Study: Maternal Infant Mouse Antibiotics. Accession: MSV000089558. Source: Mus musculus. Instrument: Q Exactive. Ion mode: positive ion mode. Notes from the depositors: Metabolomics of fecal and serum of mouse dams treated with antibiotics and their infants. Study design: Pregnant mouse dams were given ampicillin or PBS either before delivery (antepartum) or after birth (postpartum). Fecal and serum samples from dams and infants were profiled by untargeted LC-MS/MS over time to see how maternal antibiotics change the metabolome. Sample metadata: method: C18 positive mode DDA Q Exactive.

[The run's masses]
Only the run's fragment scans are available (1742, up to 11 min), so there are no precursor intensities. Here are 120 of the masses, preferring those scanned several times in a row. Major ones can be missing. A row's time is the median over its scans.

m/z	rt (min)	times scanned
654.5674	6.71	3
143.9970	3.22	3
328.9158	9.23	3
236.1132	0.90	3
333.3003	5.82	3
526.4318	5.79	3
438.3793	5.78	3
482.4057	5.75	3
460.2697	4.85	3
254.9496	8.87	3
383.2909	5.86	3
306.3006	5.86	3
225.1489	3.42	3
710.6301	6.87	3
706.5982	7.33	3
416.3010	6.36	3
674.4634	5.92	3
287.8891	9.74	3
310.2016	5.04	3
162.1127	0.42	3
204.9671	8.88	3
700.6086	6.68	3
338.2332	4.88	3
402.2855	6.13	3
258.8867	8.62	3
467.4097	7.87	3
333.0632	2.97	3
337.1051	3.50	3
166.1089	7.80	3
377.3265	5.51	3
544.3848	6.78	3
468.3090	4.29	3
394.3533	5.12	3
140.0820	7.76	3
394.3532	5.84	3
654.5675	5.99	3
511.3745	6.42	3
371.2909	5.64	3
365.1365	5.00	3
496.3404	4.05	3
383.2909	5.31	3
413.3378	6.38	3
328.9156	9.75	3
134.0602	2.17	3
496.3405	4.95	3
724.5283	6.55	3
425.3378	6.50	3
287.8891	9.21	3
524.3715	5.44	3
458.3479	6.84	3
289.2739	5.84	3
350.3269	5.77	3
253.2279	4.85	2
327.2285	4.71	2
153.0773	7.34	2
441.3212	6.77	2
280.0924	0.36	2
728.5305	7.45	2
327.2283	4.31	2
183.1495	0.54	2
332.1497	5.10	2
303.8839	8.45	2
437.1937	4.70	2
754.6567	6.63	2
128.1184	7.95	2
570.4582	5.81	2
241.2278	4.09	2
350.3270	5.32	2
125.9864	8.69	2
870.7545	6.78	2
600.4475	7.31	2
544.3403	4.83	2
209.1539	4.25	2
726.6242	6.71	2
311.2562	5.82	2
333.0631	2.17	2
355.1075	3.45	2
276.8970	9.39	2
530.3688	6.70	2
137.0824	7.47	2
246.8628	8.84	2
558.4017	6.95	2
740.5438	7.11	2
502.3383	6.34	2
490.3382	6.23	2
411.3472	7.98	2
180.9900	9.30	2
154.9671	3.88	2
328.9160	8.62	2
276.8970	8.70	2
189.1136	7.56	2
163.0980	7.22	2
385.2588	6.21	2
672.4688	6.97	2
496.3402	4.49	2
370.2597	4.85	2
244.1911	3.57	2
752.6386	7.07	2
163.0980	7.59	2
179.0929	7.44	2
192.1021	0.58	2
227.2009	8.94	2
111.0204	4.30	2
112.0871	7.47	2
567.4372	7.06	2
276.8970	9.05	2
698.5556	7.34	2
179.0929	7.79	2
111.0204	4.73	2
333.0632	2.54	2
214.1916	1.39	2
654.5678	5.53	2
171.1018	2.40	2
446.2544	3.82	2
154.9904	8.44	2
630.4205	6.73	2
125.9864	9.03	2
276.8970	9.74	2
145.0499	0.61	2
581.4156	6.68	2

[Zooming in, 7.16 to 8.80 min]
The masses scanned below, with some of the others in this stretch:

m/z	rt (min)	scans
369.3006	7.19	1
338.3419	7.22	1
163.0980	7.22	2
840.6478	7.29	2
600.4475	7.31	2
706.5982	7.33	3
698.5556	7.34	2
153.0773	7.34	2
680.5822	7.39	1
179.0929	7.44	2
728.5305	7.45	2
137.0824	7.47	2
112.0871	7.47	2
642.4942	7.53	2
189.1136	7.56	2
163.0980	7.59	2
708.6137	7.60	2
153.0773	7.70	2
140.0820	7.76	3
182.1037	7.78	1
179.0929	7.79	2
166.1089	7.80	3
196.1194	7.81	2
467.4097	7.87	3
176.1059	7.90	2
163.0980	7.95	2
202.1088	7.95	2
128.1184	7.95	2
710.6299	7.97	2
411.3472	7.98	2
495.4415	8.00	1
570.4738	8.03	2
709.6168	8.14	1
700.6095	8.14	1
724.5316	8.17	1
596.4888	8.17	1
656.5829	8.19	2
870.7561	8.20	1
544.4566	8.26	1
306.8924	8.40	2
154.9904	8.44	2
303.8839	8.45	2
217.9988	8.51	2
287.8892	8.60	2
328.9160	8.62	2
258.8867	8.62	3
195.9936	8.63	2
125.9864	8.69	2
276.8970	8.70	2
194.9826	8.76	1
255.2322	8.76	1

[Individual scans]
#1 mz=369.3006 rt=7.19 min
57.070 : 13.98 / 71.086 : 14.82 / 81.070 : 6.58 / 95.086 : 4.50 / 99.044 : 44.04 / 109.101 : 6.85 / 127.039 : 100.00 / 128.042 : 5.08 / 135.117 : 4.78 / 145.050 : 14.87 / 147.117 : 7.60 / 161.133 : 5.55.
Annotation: Likely formula C22H40O4 ([M+H]+, ion C22H41O4+). Likely class: Fatty Acyls.
Peaks: 57.070: C4H9+; 71.086: C5H11+; 81.070: C6H9+; 95.086: C7H11+; 99.044: C5H7O2+; 109.101: C8H13+; 127.039: C6H7O3+; 135.117: C10H15+; 145.050: C6H9O4+; 147.117: C11H15+; 161.133: C12H17+

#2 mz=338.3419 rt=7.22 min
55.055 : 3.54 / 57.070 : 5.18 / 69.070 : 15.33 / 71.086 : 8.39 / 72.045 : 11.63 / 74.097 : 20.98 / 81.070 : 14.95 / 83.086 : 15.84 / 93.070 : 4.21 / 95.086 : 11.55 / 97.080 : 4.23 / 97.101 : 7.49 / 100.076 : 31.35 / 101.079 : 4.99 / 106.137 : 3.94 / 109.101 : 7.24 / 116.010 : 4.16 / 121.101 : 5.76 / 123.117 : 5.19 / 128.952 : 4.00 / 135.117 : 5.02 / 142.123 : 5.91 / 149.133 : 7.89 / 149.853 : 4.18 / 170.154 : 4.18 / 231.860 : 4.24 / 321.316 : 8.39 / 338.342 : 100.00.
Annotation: Composition C22H44NO+; not identified further. Likely class: Fatty Acyls.
Peaks: 55.055: C4H7+; 57.070: C4H9+; 69.070: C5H9+; 71.086: C5H11+; 72.045: C3H6NO+; 74.097: C4H12N+; 81.070: C6H9+; 83.086: C6H11+; 93.070: C7H9+; 95.086: C7H11+; 97.101: C7H13+; 100.076: C5H10NO+; 109.101: C8H13+; 121.101: C9H13+; 123.117: C9H15+; 135.117: C10H15+; 142.123: C8H16NO+ loss of C14H28; 149.133: C11H17+; 170.154: C10H20NO+ loss of C12H24; 321.316: C22H41O+ loss of NH3; 338.342: precursor

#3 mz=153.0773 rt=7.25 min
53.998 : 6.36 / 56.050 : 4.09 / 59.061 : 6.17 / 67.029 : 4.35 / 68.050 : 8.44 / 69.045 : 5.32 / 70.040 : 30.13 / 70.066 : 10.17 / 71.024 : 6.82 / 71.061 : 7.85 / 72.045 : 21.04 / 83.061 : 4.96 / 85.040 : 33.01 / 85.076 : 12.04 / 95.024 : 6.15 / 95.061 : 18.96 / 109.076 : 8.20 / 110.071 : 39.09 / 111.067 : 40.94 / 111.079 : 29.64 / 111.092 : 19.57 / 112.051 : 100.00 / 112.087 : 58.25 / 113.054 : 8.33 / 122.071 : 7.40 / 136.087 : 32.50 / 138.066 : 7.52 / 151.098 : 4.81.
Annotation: Ion formula probably C6H9N4O+.
Peaks: 53.998: C2NO+ loss of C4H9N3; 56.050: C3H6N+ loss of C3H3N3O; 59.061: C2H7N2+ loss of C4H2N2O; 67.029: C3H3N2+ loss of C3H6N2O; 68.050: C4H6N+ loss of C2H3N3O; 69.045: C3H5N2+ loss of C3H4N2O; 70.066: C4H8N+ loss of C2HN3O; 71.024: C2H3N2O+ loss of C4H6N2; 71.061: C3H7N2+ loss of C3H2N2O; 72.045: C3H6NO+ loss of C3H3N3; 83.061: C4H7N2+ loss of C2H2N2O; 85.040: C3H5N2O+ loss of C3H4N2; 85.076: C4H9N2+ loss of C2N2O; 95.024: C4H3N2O+ loss of C2H6N2; 95.061: C5H7N2+ loss of CH2N2O; 110.071: C5H8N3+ loss of HNCO; 111.067: C4H7N4+ loss of C2H2O; 112.051: C4H6N3O+ loss of C2H3N

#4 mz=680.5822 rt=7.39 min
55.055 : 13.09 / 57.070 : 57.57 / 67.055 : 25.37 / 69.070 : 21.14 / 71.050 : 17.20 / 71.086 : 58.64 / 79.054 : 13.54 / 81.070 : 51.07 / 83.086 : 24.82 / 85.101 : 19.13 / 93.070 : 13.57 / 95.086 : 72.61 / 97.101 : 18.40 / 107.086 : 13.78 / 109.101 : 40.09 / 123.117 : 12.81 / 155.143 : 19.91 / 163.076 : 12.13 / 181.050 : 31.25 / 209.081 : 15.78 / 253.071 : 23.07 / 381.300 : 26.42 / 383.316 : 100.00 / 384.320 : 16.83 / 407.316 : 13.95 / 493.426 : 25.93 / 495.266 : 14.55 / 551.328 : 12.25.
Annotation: Likely formula C41H74O6 ([M+NH4]+, ion C41H78NO6+). Likely class: Glycerolipids.
Peaks: 55.055: C4H7+; 57.070: C4H9+; 67.055: C5H7+; 69.070: C5H9+; 71.050: C4H7O+; 71.086: C5H11+; 79.054: C6H7+; 81.070: C6H9+; 83.086: C6H11+; 85.101: C6H13+; 93.070: C7H9+; 95.086: C7H11+; 97.101: C7H13+; 107.086: C8H11+; 109.101: C8H13+; 123.117: C9H15+; 155.143: C10H19O+; 163.076: C10H11O2+; 181.050: C9H9O4+; 209.081: C11H13O4+; 381.300: C23H41O4+; 383.316: C23H43O4+; 407.316: C25H43O4+; 493.426: C31H57O4+ loss of C10H21NO2

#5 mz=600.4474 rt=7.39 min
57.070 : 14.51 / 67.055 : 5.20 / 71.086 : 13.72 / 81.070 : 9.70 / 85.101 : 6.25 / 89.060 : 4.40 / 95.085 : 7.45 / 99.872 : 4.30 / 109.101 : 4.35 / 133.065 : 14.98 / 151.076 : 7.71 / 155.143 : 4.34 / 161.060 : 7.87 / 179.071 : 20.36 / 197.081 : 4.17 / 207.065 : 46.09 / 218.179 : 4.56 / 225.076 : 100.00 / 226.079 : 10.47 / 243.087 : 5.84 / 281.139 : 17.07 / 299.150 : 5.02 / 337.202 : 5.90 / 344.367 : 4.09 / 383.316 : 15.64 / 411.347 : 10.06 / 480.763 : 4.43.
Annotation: Likely formula C33H58O8 ([M+NH4]+, ion C33H62NO8+).
Peaks: 57.070: C4H9+; 67.055: C5H7+; 71.086: C5H11+; 81.070: C6H9+; 85.101: C6H13+; 95.085: C7H11+; 109.101: C8H13+; 133.065: C9H9O+; 151.076: C9H11O2+; 155.143: C10H19O+; 161.060: C10H9O2+; 179.071: C10H11O3+; 197.081: C10H13O4+; 207.065: C11H11O4+; 225.076: C11H13O5+; 243.087: C11H15O6+; 281.139: C15H21O5+; 299.150: C15H23O6+; 383.316: C23H43O4+; 411.347: C25H47O4+ loss of C8H15NO4

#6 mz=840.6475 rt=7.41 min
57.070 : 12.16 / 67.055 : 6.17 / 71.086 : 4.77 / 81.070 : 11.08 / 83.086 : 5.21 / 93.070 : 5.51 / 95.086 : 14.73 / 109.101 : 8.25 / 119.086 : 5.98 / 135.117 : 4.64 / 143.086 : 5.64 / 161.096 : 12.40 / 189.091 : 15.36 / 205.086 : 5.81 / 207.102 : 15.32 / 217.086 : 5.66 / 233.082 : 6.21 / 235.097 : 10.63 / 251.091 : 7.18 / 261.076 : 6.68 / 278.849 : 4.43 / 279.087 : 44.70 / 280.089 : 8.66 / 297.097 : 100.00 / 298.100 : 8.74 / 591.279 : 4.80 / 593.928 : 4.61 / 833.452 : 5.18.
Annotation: Small ions: 143.086 C11H11+, 119.086 C9H11+, 109.101 C8H13+, 95.086 C7H11+, 93.070 C7H9+, 83.086 C6H11+, 81.070 C6H9+, 67.055 C5H7+, 57.070 C4H9+.

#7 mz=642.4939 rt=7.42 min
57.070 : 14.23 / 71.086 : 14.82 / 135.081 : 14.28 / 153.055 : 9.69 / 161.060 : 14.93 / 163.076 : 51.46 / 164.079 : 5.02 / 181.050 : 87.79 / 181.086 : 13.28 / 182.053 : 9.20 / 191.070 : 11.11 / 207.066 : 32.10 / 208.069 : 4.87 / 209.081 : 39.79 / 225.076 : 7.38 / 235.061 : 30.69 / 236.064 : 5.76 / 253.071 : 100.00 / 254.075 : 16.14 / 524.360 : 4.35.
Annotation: Small ions: 153.055 C8H9O3+, 135.081 C9H11O+, 71.086 C5H11+, 57.070 C4H9+.

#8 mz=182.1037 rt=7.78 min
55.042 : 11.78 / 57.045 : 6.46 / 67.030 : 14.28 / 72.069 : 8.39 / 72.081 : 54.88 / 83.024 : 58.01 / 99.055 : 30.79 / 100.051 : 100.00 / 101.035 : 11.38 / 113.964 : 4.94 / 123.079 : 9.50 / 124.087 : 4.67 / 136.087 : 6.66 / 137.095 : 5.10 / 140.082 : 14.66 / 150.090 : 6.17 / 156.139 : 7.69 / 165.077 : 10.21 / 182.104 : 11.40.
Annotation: Likely formula C7H11N5O ([M+H]+, ion C7H12N5O+).
Peaks: 57.045: C2H5N2+ loss of C5H7N3O; 67.030: C3H3N2+ loss of C4H9N3O; 72.081: C4H10N+ loss of C3H2N4O; 83.024: C3H3N2O+ loss of C4H9N3; 99.055: C4H7N2O+ loss of C3H5N3; 100.051: C3H6N3O+ loss of C4H6N2; 124.087: C6H10N3+ loss of CH2N2O; 140.082: C6H10N3O+ loss of CH2N2; 165.077: C7H9N4O+ loss of NH3; 182.104: precursor

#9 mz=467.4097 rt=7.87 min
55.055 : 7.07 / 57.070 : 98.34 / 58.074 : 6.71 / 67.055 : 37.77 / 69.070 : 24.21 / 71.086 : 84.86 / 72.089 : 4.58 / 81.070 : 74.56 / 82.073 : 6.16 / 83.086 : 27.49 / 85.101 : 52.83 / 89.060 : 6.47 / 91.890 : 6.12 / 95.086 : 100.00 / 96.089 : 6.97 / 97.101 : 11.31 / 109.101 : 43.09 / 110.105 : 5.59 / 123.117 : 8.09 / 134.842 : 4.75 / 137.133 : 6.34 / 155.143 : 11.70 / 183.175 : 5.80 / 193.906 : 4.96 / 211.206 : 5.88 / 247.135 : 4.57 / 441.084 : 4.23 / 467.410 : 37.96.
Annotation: Composition C29H55O4+; not identified further. Likely class: Glycerolipids.
Peaks: 55.055: C4H7+; 57.070: C4H9+; 67.055: C5H7+; 69.070: C5H9+; 71.086: C5H11+; 81.070: C6H9+; 83.086: C6H11+; 85.101: C6H13+; 95.086: C7H11+; 97.101: C7H13+; 109.101: C8H13+; 123.117: C9H15+; 137.133: C10H17+; 155.143: C10H19O+; 183.175: C12H23O+; 211.206: C14H27O+; 467.410: precursor

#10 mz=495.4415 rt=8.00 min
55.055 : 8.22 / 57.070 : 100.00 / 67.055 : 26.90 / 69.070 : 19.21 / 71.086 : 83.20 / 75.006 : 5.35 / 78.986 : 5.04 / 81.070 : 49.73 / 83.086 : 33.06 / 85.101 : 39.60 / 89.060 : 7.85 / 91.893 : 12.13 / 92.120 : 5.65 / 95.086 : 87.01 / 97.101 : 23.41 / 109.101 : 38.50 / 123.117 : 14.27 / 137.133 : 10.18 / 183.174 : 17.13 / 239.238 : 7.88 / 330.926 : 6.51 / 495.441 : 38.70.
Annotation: Composition C31H59O4+; not identified further. Likely class: Glycerolipids.
Peaks: 55.055: C4H7+; 57.070: C4H9+; 67.055: C5H7+; 69.070: C5H9+; 71.086: C5H11+; 81.070: C6H9+; 83.086: C6H11+; 85.101: C6H13+; 95.086: C7H11+; 97.101: C7H13+; 109.101: C8H13+; 123.117: C9H15+; 137.133: C10H17+; 183.174: C12H23O+; 239.238: C16H31O+; 495.441: precursor

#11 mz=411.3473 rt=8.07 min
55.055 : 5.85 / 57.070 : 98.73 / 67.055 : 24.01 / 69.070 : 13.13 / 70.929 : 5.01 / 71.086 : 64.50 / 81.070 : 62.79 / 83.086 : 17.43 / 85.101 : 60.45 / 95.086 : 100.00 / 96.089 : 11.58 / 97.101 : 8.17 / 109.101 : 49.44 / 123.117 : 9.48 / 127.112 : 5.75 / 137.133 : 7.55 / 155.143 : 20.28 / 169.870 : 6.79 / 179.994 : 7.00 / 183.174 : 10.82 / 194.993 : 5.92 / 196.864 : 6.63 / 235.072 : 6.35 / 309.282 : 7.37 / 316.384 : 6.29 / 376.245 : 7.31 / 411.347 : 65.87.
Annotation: Composition C25H47O4+; not identified further. Likely class: Glycerolipids.
Peaks: 55.055: C4H7+; 57.070: C4H9+; 67.055: C5H7+; 69.070: C5H9+; 71.086: C5H11+; 81.070: C6H9+; 83.086: C6H11+; 85.101: C6H13+; 95.086: C7H11+; 97.101: C7H13+; 109.101: C8H13+; 123.117: C9H15+; 127.112: C8H15O+; 137.133: C10H17+; 155.143: C10H19O+; 183.174: C12H23O+; 411.347: precursor

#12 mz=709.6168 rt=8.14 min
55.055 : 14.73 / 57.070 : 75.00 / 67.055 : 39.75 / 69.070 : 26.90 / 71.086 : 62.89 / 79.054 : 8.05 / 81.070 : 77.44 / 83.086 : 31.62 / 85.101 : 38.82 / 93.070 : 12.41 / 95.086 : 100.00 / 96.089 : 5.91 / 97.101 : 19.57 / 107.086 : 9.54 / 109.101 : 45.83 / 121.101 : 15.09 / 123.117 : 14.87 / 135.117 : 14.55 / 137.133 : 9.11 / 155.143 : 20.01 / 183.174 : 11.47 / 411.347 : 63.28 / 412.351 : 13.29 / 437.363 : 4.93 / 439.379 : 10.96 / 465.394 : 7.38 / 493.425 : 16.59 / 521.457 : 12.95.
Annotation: Ion formula probably C43H82NO6+.

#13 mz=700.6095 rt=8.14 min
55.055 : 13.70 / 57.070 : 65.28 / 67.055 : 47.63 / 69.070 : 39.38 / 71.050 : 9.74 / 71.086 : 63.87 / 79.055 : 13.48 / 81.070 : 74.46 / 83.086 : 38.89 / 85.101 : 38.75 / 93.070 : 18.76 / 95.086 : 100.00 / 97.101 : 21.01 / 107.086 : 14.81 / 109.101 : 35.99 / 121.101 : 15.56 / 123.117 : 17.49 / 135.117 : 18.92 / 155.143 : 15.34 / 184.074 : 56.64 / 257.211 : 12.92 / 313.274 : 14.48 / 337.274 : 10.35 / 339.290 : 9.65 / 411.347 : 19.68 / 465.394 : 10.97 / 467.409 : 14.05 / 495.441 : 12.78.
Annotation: Level 4: C41H82NO7+.
Peaks: 55.055: C4H7+; 57.070: C4H9+; 67.055: C5H7+; 69.070: C5H9+; 71.050: C4H7O+; 71.086: C5H11+; 79.055: C6H7+; 81.070: C6H9+; 83.086: C6H11+; 85.101: C6H13+; 93.070: C7H9+; 95.086: C7H11+; 97.101: C7H13+; 107.086: C8H11+; 109.101: C8H13+; 121.101: C9H13+; 123.117: C9H15+; 135.117: C10H15+; 155.143: C10H19O+; 257.211: C15H29O3+; 313.274: C19H37O3+; 337.274: C21H37O3+; 339.290: C21H39O3+; 411.347: C25H47O4+; 467.409: C29H55O4+; 495.441: C31H59O4+

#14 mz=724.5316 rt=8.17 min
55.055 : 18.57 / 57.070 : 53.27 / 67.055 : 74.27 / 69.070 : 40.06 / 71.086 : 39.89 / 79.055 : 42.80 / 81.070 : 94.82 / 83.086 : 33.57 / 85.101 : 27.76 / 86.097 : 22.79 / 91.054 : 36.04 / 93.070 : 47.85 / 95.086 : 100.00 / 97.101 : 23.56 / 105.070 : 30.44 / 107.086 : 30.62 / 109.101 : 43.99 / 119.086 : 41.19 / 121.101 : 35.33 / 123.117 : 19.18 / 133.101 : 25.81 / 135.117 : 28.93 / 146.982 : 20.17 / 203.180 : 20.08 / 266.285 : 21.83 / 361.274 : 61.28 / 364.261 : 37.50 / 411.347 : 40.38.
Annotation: Composition C41H75NO7P+; not identified further. Likely class: Glycerophospholipids.
Peaks: 55.055: C4H7+; 57.070: C4H9+; 67.055: C5H7+; 69.070: C5H9+; 71.086: C5H11+; 79.055: C6H7+; 81.070: C6H9+; 83.086: C6H11+; 85.101: C6H13+; 86.097: C5H12N+; 91.054: C7H7+; 93.070: C7H9+; 95.086: C7H11+; 97.101: C7H13+; 105.070: C8H9+; 107.086: C8H11+; 109.101: C8H13+; 119.086: C9H11+; 121.101: C9H13+; 123.117: C9H15+; 133.101: C10H13+; 135.117: C10H15+; 203.180: C15H23+; 266.285: C18H36N+; 361.274: C23H37O3+; 364.261: C18H39NO4P+; 411.347: C25H47O4+

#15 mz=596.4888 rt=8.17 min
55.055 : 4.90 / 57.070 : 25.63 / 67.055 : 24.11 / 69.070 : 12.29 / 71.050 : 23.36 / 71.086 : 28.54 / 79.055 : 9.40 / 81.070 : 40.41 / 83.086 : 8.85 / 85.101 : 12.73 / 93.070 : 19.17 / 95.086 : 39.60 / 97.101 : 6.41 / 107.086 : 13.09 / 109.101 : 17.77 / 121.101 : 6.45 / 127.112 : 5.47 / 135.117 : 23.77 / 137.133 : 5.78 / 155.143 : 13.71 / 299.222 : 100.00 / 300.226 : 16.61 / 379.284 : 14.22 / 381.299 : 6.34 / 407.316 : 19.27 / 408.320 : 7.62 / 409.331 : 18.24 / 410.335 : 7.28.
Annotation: Ion formula probably C35H66NO6+.
Peaks: 55.055: C4H7+; 57.070: C4H9+; 67.055: C5H7+; 69.070: C5H9+; 71.050: C4H7O+; 71.086: C5H11+; 79.055: C6H7+; 81.070: C6H9+; 83.086: C6H11+; 85.101: C6H13+; 93.070: C7H9+; 95.086: C7H11+; 97.101: C7H13+; 107.086: C8H11+; 109.101: C8H13+; 121.101: C9H13+; 127.112: C8H15O+; 135.117: C10H15+; 137.133: C10H17+; 155.143: C10H19O+; 299.222: C17H31O4+; 379.284: C23H39O4+; 381.299: C23H41O4+; 407.316: C25H43O4+ loss of C10H23NO2; 409.331: C25H45O4+ loss of C10H21NO2

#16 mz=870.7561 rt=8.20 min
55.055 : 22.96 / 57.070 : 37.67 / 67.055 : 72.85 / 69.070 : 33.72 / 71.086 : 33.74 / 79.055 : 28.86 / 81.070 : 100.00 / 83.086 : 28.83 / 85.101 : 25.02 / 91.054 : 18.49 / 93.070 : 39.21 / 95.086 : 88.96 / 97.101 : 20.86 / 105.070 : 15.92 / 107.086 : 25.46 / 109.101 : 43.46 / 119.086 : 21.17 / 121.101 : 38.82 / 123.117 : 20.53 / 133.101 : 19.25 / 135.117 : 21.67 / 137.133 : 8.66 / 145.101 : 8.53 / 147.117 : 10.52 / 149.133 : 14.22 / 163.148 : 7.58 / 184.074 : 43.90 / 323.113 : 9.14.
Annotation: C55H100NO6+ fits the precursor's mass; [M+NH4]+ of C55H96O6. Structure not assigned.
Peaks: 55.055: C4H7+; 57.070: C4H9+; 67.055: C5H7+; 69.070: C5H9+; 71.086: C5H11+; 79.055: C6H7+; 81.070: C6H9+; 83.086: C6H11+; 85.101: C6H13+; 91.054: C7H7+; 93.070: C7H9+; 95.086: C7H11+; 97.101: C7H13+; 105.070: C8H9+; 107.086: C8H11+; 109.101: C8H13+; 119.086: C9H11+; 121.101: C9H13+; 123.117: C9H15+; 133.101: C10H13+; 135.117: C10H15+; 137.133: C10H17+; 145.101: C11H13+; 147.117: C11H15+; 149.133: C11H17+; 163.148: C12H19+

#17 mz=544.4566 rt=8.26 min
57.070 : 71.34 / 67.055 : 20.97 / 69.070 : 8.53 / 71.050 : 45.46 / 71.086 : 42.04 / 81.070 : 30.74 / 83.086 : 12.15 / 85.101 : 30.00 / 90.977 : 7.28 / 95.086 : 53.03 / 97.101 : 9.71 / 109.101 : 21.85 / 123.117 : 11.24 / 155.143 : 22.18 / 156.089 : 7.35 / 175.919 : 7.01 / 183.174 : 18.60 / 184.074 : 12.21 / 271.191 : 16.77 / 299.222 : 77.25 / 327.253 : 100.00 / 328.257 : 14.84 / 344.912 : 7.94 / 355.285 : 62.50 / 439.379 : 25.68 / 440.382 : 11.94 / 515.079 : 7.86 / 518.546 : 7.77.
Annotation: Likely formula C31H58O6 ([M+NH4]+, ion C31H62NO6+). Likely class: Glycerolipids.
Peaks: 57.070: C4H9+; 67.055: C5H7+; 69.070: C5H9+; 71.050: C4H7O+; 71.086: C5H11+; 81.070: C6H9+; 83.086: C6H11+; 85.101: C6H13+; 95.086: C7H11+; 97.101: C7H13+; 109.101: C8H13+; 123.117: C9H15+; 155.143: C10H19O+; 183.174: C12H23O+; 271.191: C15H27O4+; 299.222: C17H31O4+; 327.253: C19H35O4+; 355.285: C21H39O4+ loss of C10H23NO2; 439.379: C27H51O4+ loss of C4H11NO2

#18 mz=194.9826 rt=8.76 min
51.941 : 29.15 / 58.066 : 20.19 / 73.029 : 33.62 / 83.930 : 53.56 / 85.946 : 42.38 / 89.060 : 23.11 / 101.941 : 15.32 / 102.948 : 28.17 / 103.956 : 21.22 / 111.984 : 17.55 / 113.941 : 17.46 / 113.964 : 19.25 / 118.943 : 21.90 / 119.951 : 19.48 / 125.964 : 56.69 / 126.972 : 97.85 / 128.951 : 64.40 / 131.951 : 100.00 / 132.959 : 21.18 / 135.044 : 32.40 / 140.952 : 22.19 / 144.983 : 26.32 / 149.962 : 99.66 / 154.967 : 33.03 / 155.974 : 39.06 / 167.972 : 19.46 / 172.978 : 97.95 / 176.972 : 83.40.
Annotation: Likely inorganic or metal-containing ion.

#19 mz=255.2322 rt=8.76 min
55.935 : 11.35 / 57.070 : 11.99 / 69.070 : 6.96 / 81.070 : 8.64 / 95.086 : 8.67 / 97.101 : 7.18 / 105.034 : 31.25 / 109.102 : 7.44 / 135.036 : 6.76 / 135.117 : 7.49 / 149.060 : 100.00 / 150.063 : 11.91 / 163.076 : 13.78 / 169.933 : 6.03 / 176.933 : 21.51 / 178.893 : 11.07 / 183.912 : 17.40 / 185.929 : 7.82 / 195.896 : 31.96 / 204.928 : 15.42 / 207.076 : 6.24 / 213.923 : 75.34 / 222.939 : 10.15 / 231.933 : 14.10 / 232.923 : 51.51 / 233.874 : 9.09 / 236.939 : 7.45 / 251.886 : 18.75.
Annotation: Ion formula probably C16H31O2+. Some main peaks are unassigned, so the spectrum may be mixed.

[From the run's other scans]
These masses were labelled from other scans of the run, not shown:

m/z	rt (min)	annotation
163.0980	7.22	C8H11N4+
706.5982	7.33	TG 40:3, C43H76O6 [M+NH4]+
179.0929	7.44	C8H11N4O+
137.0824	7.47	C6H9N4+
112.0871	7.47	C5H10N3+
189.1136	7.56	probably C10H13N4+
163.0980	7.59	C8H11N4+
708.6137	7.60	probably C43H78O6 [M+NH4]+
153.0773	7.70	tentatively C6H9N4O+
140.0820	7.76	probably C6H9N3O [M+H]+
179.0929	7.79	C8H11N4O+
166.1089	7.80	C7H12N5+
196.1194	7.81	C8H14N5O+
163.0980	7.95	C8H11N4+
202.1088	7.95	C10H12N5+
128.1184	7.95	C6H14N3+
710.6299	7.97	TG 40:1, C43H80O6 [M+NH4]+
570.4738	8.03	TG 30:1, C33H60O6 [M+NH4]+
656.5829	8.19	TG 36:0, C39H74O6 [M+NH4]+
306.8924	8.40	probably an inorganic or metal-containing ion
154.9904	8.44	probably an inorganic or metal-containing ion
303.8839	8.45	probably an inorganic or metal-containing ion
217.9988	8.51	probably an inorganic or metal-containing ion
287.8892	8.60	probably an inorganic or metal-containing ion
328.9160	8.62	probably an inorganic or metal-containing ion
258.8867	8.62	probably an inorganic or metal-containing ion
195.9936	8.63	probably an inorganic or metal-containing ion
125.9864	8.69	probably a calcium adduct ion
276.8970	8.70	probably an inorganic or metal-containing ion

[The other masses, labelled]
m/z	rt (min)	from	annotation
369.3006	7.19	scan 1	probably C22H40O4 [M+H]+
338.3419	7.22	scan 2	C22H44NO+
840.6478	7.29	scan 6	no label
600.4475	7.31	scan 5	probably C33H58O8 [M+NH4]+
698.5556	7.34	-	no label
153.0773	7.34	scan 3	tentatively C6H9N4O+
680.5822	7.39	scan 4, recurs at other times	probably C41H74O6 [M+NH4]+ (perhaps background, or a peak's tail)
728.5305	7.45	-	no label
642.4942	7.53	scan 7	no label
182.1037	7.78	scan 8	probably C7H11N5O [M+H]+
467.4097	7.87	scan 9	C29H55O4+
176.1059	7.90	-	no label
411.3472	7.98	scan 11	C25H47O4+
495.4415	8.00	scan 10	C31H59O4+
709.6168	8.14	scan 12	perhaps an isotope peak of C43H82NO6+
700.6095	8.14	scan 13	C41H82NO7+
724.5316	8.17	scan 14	C41H75NO7P+
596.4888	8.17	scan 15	tentatively C35H66NO6+
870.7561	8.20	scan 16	probably C55H96O6 [M+NH4]+
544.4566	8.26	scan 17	probably C31H58O6 [M+NH4]+
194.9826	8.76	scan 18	probably an inorganic or metal-containing ion
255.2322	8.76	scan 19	tentatively C16H31O2+ (the spectrum may be mixed)